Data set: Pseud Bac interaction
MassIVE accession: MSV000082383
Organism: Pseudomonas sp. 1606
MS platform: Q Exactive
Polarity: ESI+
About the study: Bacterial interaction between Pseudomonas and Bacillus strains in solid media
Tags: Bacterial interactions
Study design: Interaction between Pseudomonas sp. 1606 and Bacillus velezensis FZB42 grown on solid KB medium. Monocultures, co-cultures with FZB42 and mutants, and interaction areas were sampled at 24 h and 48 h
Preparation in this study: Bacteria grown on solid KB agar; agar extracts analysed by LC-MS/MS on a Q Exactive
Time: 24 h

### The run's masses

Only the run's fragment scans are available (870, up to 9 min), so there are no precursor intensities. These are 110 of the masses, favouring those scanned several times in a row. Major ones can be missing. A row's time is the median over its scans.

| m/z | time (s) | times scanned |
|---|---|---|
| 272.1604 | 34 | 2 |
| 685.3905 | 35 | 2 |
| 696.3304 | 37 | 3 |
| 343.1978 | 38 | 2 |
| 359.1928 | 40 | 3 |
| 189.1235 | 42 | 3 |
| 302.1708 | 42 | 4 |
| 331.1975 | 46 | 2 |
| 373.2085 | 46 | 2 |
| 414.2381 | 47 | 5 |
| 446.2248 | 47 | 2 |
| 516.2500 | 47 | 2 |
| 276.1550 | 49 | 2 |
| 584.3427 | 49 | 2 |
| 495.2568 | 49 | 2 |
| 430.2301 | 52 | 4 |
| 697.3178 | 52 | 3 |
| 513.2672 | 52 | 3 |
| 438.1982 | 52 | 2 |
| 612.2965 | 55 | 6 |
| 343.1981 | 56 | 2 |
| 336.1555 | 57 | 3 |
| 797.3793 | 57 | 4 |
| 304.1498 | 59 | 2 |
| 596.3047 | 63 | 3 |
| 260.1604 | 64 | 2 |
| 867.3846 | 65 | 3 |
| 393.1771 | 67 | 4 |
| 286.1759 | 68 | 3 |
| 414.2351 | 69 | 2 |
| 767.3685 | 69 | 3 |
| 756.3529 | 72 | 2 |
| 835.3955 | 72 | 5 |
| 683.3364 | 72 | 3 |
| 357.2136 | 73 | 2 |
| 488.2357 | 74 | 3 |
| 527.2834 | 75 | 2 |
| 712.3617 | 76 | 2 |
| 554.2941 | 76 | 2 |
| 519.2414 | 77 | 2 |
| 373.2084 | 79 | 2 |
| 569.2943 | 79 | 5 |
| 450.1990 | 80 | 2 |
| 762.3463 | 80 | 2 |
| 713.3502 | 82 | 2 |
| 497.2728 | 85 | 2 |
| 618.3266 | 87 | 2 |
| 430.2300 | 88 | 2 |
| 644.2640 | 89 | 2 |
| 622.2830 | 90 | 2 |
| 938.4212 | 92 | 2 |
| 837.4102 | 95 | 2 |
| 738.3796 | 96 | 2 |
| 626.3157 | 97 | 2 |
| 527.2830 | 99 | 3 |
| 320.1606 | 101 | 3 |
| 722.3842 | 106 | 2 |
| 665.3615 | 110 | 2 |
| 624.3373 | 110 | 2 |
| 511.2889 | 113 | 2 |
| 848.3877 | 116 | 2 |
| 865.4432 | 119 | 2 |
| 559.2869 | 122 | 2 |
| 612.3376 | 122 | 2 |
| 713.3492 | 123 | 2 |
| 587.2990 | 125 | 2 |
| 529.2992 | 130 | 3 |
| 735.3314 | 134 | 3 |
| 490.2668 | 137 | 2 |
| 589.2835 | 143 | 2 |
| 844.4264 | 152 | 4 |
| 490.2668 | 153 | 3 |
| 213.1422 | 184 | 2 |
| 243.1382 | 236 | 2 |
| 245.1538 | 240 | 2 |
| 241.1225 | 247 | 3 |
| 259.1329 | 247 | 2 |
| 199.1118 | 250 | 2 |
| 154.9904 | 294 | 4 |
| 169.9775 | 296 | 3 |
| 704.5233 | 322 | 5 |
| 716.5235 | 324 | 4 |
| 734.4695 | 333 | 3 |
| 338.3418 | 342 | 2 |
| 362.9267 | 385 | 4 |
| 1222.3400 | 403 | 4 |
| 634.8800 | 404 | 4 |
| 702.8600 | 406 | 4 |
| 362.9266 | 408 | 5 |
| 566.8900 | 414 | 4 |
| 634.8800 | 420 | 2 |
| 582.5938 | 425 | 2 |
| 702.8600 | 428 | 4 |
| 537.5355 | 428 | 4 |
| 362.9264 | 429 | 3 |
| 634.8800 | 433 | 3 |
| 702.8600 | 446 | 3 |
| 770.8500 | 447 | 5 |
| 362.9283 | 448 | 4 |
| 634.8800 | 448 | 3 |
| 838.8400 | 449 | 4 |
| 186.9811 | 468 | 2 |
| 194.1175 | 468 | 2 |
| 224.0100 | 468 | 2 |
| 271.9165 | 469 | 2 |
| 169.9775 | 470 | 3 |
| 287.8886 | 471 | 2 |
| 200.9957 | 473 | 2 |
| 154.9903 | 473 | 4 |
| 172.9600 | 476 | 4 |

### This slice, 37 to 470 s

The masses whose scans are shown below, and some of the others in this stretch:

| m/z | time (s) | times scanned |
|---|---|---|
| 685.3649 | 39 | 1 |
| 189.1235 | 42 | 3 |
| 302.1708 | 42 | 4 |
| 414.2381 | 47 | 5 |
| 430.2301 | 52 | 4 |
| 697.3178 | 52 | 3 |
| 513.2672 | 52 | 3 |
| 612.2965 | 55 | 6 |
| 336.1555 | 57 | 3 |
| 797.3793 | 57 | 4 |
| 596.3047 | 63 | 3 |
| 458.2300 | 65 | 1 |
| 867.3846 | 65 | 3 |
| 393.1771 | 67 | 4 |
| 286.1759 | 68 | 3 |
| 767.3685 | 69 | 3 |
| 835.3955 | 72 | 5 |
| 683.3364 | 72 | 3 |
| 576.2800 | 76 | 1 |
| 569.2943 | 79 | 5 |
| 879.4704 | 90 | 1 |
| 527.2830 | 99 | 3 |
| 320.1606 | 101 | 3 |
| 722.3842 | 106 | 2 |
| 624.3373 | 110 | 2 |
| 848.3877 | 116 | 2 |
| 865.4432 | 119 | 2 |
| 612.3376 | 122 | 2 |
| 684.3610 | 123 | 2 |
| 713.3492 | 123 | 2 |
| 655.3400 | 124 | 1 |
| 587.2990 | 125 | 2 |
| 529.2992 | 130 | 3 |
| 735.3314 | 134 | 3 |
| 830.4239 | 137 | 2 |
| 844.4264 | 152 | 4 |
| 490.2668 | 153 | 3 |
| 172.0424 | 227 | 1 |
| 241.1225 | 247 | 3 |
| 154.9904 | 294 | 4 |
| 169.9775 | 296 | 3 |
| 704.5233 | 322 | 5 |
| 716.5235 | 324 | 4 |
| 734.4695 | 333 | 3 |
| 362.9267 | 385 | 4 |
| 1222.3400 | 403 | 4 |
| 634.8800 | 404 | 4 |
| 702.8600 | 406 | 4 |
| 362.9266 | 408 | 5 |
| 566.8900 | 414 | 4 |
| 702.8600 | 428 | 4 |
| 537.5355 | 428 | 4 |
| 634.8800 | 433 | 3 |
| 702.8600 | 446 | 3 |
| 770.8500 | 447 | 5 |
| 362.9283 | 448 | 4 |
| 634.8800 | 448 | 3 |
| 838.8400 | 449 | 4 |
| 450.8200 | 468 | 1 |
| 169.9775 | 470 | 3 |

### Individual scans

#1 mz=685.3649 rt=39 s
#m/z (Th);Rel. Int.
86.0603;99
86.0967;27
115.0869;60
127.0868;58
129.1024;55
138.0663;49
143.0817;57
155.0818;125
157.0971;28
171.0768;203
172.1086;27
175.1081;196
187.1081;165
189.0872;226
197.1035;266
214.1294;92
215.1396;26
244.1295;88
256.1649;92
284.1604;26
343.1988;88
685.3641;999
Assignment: Best ion formula, uncertain: C28H49N10O10+. This ion alone may not settle the call.
Peaks: 86.0603 C4H8NO+; 86.0967 C5H12N+; 115.0869 C5H11N2O+; 127.0868 C6H11N2O+; 129.1024 C6H13N2O+; 138.0663 C6H8N3O+; 143.0817 C6H11N2O2+; 155.0818 C7H11N2O2+; 157.0971 C7H13N2O2+; 171.0768 C7H11N2O3+; 172.1086 C7H14N3O2+; 175.1081 C7H15N2O3+; 187.1081 C8H15N2O3+; 189.0872 C7H13N2O4+; 197.1035 C8H13N4O2+; 214.1294 C8H16N5O2+; 215.1396 C10H19N2O3+; 244.1295 C10H18N3O4+; 256.1649 C12H22N3O3+; 284.1604 C13H22N3O4+; 685.3641 C28H49N10O10+ (precursor)

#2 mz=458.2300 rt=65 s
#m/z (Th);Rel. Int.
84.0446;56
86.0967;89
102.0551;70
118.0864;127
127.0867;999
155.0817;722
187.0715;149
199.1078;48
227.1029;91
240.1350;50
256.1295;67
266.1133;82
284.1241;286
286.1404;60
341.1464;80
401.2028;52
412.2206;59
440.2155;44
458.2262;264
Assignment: By mass alone: 155.0817 C7H11N2O2+, 127.0867 C6H11N2O+, 118.0864 C5H12NO2+, 102.0551 C4H8NO2+, 86.0967 C5H12N+, 84.0446 C4H6NO+. Formula candidates: C24H32N3O6+, score 0.43. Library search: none.

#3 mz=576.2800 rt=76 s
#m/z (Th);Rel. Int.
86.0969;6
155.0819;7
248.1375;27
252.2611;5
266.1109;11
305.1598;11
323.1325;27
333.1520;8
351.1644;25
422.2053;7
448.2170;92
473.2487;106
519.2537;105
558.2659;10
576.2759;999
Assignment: By mass alone: 155.0819 C7H11N2O2+, 86.0969 C5H12N+. No confident formula. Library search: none.

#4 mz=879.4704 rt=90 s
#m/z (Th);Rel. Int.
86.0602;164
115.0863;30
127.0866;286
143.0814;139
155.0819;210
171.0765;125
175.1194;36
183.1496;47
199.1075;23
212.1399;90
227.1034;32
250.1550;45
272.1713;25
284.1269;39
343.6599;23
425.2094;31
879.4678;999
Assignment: By mass alone: 171.0765 C7H11N2O3+, 155.0819 C7H11N2O2+, 143.0814 C6H11N2O2+, 127.0866 C6H11N2O+, 115.0863 C5H11N2O+, 86.0602 C4H8NO+. No confident formula. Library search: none.

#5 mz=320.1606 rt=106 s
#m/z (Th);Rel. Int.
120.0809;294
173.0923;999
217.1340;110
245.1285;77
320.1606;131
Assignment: [M+H]+ of C16H21N3O4; probably Phe-Pro-Gly, NC(Cc1ccccc1)C(=O)N1CCCC1C(=O)NCC(=O)O or a near isomer. Likely class: Carboxylic acids and derivatives.
Peaks: 120.0809 C8H10N+; 173.0923 C7H13N2O3+; 217.1340 C13H17N2O+; 245.1285 C14H17N2O2+ (C2H5NO2 lost); 320.1606 C16H22N3O4+ (precursor)

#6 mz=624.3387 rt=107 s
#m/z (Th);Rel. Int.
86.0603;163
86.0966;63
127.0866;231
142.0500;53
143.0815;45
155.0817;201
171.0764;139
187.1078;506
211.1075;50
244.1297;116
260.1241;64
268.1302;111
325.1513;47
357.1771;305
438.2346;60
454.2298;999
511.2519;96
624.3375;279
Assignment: C28H46N7O9+; most likely C28H45N7O9 as [M+H]+. No structure assigned.
Peaks: 86.0603 C4H8NO+; 86.0966 C5H12N+; 127.0866 C6H11N2O+; 142.0500 C6H8NO3+; 143.0815 C6H11N2O2+; 155.0817 C7H11N2O2+; 171.0764 C7H11N2O3+; 187.1078 C8H15N2O3+; 211.1075 C10H15N2O3+; 244.1297 C10H18N3O4+; 260.1241 C10H18N3O5+; 325.1513 C14H21N4O5+; 357.1771 C15H25N4O6+; 438.2346 C20H32N5O6+; 454.2298 C20H32N5O7+; 511.2519 C22H35N6O8+; 624.3375 C28H46N7O9+ (precursor)

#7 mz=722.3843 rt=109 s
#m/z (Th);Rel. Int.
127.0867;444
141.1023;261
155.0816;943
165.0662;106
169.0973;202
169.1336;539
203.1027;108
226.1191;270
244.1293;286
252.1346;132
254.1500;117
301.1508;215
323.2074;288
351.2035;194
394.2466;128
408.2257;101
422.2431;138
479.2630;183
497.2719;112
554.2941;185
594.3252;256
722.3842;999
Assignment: C32H52N9O10+; most likely C32H51N9O10 as [M+H]+. No structure assigned.
Peaks: 127.0867 C6H11N2O+; 141.1023 C7H13N2O+; 155.0816 C7H11N2O2+; 165.0662 C8H9N2O2+; 169.0973 C8H13N2O2+; 169.1336 C9H17N2O+; 203.1027 C8H15N2O4+; 226.1191 C10H16N3O3+; 244.1293 C10H18N3O4+; 252.1346 C12H18N3O3+; 254.1500 C12H20N3O3+; 301.1508 C12H21N4O5+; 422.2431 C25H32N3O3+; 497.2719 C22H37N6O7+; 554.2941 C24H40N7O8+; 594.3252 C27H44N7O8+; 722.3842 C32H52N9O10+ (precursor)

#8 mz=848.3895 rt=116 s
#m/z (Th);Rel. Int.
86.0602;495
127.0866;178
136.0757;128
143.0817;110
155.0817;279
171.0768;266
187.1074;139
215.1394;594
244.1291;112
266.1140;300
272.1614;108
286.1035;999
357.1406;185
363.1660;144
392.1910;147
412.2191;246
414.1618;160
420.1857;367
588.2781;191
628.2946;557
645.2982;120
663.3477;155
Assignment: By mass alone: 171.0768 C7H11N2O3+, 155.0817 C7H11N2O2+, 143.0817 C6H11N2O2+, 136.0757 C8H10NO+, 127.0866 C6H11N2O+, 86.0602 C4H8NO+. No confident formula. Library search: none.

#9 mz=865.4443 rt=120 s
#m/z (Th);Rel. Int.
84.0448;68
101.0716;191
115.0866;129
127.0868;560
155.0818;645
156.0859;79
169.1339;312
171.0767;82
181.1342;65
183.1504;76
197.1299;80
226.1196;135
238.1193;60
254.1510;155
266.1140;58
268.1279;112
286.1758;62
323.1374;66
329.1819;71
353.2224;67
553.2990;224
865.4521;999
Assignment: By mass alone: 171.0767 C7H11N2O3+, 169.1339 C9H17N2O+, 155.0818 C7H11N2O2+, 127.0868 C6H11N2O+, 115.0866 C5H11N2O+, 101.0716 C4H9N2O+, 84.0448 C4H6NO+. No confident formula. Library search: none.

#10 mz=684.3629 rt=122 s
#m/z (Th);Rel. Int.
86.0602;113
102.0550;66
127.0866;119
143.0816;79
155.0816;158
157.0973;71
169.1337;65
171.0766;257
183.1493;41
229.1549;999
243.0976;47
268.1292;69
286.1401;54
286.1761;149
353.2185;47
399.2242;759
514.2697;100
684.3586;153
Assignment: By mass alone: 171.0766 C7H11N2O3+, 169.1337 C9H17N2O+, 157.0973 C7H13N2O2+, 155.0816 C7H11N2O2+, 143.0816 C6H11N2O2+, 127.0866 C6H11N2O+, 102.0550 C4H8NO2+, 86.0602 C4H8NO+. No confident formula. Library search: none.

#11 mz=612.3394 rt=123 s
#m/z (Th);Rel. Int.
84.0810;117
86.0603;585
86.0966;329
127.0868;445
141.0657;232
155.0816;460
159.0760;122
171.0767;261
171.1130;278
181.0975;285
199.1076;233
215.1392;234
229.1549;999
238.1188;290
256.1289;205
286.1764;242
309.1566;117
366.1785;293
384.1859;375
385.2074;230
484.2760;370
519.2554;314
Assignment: By mass alone: 171.1130 C8H15N2O2+, 171.0767 C7H11N2O3+, 159.0760 C6H11N2O3+, 155.0816 C7H11N2O2+, 141.0657 C6H9N2O2+, 127.0868 C6H11N2O+, 86.0966 C5H12N+, 86.0603 C4H8NO+, 84.0810 C5H10N+. No confident formula. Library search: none.

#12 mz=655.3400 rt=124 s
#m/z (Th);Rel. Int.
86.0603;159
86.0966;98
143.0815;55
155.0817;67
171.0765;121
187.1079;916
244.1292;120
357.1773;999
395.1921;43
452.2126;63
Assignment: Best ion formula, uncertain: C28H47N8O10+.
Peaks: 86.0603 C4H8NO+; 86.0966 C5H12N+; 143.0815 C6H11N2O2+; 155.0817 C7H11N2O2+; 171.0765 C7H11N2O3+; 187.1079 C8H15N2O3+; 244.1292 C10H18N3O4+

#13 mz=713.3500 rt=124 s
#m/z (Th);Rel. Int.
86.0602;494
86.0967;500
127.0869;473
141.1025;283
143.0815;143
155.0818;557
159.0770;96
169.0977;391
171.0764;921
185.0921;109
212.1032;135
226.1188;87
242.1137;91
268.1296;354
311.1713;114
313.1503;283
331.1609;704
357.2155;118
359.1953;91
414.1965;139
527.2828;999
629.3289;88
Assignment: By mass alone: 171.0764 C7H11N2O3+, 169.0977 C8H13N2O2+, 159.0770 C6H11N2O3+, 155.0818 C7H11N2O2+, 143.0815 C6H11N2O2+, 141.1025 C7H13N2O+, 127.0869 C6H11N2O+, 86.0967 C5H12N+, 86.0602 C4H8NO+. No confident formula. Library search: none.

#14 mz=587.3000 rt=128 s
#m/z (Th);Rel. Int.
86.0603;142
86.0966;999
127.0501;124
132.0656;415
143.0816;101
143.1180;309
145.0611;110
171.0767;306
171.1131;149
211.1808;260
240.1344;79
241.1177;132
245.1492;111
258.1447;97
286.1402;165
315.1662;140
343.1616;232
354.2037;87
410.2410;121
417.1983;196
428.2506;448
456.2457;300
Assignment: By mass alone: 171.1131 C8H15N2O2+, 171.0767 C7H11N2O3+, 145.0611 C5H9N2O3+, 143.1180 C7H15N2O+, 143.0816 C6H11N2O2+, 132.0656 C5H10NO3+, 127.0501 C5H7N2O2+, 86.0966 C5H12N+, 86.0603 C4H8NO+. No confident formula. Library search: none.

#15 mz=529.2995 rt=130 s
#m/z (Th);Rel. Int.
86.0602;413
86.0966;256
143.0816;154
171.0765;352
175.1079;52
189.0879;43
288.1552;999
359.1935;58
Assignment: C23H41N6O8+; most likely C23H40N6O8 as [M+H]+. No structure assigned.
Peaks: 86.0602 C4H8NO+; 86.0966 C5H12N+; 143.0816 C6H11N2O2+; 171.0765 C7H11N2O3+; 175.1079 C7H15N2O3+; 288.1552 C12H22N3O5+; 359.1935 C15H27N4O6+

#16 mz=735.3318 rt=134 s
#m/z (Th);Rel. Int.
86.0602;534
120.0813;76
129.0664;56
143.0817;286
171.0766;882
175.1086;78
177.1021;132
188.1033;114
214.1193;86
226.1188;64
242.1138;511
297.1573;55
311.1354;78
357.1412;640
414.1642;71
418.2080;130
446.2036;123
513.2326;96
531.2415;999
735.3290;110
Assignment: C32H47N8O12+; most likely C32H46N8O12 as [M+H]+. No structure assigned.
Peaks: 86.0602 C4H8NO+; 120.0813 C8H10N+; 129.0664 C5H9N2O2+; 143.0817 C6H11N2O2+; 171.0766 C7H11N2O3+; 175.1086 C7H15N2O3+; 177.1021 C10H13N2O+; 188.1033 C7H14N3O3+; 214.1193 C9H16N3O3+; 226.1188 C10H16N3O3+; 242.1138 C10H16N3O4+; 297.1573 C14H17N8+; 311.1354 C13H19N4O5+; 531.2415 C21H35N6O10+; 735.3290 C32H47N8O12+ (precursor)
Possible structures for C32H46N8O12 [M+H]+ (probability): CC(NC(=O)CNC(=O)C1CC(O)CN1C(=O)C(Cc1ccccc1)NC(=O)CN)C(=O)NC(CC(=O)O)C(=O)NCC(=O)NC(C(=O)O)C(C)C (in silico): 14%; something else: 86%

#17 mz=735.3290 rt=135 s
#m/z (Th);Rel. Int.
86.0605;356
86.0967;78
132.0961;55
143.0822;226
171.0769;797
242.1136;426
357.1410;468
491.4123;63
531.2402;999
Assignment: C32H47N8O12+; most likely C32H46N8O12 as [M+H]+. No structure assigned.
Peaks: 86.0605 C4H8NO+; 86.0967 C5H12N+; 143.0822 C6H11N2O2+; 171.0769 C7H11N2O3+; 242.1136 C10H16N3O4+; 531.2402 C21H35N6O10+
Possible structures for C32H46N8O12 [M+H]+ (probability): CC(NC(=O)CNC(=O)C1CC(O)CN1C(=O)C(Cc1ccccc1)NC(=O)CN)C(=O)NC(CC(=O)O)C(=O)NCC(=O)NC(C(=O)O)C(C)C (in silico): 14%; something else: 86%

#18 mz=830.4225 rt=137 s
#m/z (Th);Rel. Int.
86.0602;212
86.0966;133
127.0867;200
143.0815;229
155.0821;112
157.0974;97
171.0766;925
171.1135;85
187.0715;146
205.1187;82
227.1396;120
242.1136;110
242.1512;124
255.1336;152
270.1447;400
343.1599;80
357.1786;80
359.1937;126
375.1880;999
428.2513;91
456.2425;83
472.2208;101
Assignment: Best ion formula, uncertain: C35H60N9O14+.
Peaks: 86.0602 C4H8NO+; 86.0966 C5H12N+; 127.0867 C6H11N2O+; 143.0815 C6H11N2O2+; 155.0821 C7H11N2O2+; 157.0974 C7H13N2O2+; 171.0766 C7H11N2O3+; 171.1135 C8H15N2O2+; 187.0715 C7H11N2O4+; 205.1187 C8H17N2O4+; 227.1396 C11H19N2O3+; 242.1136 C10H16N3O4+; 255.1336 C12H19N2O4+; 270.1447 C12H20N3O4+; 343.1599 C13H27O10+; 357.1786 C16H21N8O2+

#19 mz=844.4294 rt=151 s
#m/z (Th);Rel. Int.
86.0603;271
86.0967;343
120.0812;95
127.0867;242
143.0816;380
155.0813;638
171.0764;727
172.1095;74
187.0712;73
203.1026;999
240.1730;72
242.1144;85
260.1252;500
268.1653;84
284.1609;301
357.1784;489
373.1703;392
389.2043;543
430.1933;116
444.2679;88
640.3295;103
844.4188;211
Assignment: By mass alone: 171.0764 C7H11N2O3+, 155.0813 C7H11N2O2+, 143.0816 C6H11N2O2+, 127.0867 C6H11N2O+, 120.0812 C8H10N+, 86.0967 C5H12N+, 86.0603 C4H8NO+. No confident formula. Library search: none.

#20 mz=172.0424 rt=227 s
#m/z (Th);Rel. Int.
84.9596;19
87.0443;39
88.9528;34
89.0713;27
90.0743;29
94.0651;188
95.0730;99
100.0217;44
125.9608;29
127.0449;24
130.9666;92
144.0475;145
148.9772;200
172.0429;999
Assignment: Ion formula C7H10NO2S+; adduct and structure open.
Peaks: 87.0443 C4H7O2+ (C3H3NS lost); 94.0651 C6H8N+ (CH2O2S lost); 100.0217 C4H6NS+ (C3H4O2 lost); 144.0475 C6H10NOS+ (CO lost); 172.0429 C7H10NO2S+ (precursor)

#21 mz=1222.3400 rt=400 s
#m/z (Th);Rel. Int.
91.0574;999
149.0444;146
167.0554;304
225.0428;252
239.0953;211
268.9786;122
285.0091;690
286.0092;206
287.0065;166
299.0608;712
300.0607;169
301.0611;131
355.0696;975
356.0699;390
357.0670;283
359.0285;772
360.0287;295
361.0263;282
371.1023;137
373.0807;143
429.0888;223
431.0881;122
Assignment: Likely siloxane background ion.

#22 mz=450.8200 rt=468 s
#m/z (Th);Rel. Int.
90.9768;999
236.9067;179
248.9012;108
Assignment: Likely inorganic or metal-containing ion.

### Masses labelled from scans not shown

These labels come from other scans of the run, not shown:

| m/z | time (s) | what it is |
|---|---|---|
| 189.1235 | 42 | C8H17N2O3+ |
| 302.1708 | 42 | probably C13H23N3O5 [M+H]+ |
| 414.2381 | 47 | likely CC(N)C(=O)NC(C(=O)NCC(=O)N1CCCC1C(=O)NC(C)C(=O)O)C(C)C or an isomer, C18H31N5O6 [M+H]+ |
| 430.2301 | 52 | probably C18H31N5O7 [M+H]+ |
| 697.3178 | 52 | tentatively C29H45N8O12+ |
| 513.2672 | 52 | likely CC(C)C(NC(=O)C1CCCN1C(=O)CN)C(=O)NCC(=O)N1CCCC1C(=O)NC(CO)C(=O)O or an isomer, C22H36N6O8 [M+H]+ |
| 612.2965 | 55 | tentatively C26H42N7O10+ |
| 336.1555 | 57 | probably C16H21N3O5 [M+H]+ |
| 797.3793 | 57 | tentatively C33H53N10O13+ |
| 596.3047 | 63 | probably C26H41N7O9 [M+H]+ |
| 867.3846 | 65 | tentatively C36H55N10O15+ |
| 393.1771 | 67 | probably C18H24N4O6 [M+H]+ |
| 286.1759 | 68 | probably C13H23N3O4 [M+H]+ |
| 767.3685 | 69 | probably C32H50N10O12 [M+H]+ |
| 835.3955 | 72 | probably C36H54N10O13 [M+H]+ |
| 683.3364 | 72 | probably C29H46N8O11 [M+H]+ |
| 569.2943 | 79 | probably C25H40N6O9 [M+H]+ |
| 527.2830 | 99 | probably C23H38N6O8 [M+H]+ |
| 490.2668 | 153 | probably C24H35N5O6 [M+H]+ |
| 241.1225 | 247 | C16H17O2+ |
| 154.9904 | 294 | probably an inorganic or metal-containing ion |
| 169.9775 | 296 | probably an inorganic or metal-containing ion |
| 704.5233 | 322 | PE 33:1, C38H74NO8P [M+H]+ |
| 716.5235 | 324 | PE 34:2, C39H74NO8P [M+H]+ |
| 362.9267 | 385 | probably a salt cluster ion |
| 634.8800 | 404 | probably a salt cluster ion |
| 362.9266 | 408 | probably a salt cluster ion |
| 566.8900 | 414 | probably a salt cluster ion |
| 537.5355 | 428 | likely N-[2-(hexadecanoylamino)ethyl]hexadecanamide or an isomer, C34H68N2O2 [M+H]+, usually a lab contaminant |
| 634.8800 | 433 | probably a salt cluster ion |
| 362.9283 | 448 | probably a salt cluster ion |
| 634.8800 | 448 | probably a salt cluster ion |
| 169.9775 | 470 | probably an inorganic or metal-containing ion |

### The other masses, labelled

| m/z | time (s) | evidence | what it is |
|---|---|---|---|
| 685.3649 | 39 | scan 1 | tentatively C28H49N10O10+ |
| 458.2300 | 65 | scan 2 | unknown |
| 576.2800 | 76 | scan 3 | unknown |
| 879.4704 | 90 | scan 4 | unknown |
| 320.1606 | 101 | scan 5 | likely Phe-Pro-Gly or an isomer, C16H21N3O4 [M+H]+ |
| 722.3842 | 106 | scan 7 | probably C32H51N9O10 [M+H]+ |
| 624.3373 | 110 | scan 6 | probably C28H45N7O9 [M+H]+ |
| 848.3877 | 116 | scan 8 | unknown |
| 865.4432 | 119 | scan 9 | unknown |
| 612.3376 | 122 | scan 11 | unknown |
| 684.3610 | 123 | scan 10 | unknown |
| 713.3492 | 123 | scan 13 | unknown |
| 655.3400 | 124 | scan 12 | tentatively C28H47N8O10+ |
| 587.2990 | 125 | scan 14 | unknown |
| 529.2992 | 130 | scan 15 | probably C23H40N6O8 [M+H]+ |
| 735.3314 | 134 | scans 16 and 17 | probably C32H46N8O12 [M+H]+ |
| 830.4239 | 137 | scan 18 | tentatively C35H60N9O14+ |
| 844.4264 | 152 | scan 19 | unknown |
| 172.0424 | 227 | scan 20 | C7H10NO2S+ |
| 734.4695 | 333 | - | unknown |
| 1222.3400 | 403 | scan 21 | probably a siloxane background ion |
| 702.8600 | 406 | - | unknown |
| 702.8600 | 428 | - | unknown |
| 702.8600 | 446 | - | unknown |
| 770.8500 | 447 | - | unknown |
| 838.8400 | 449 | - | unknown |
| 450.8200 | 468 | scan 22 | probably an inorganic or metal-containing ion |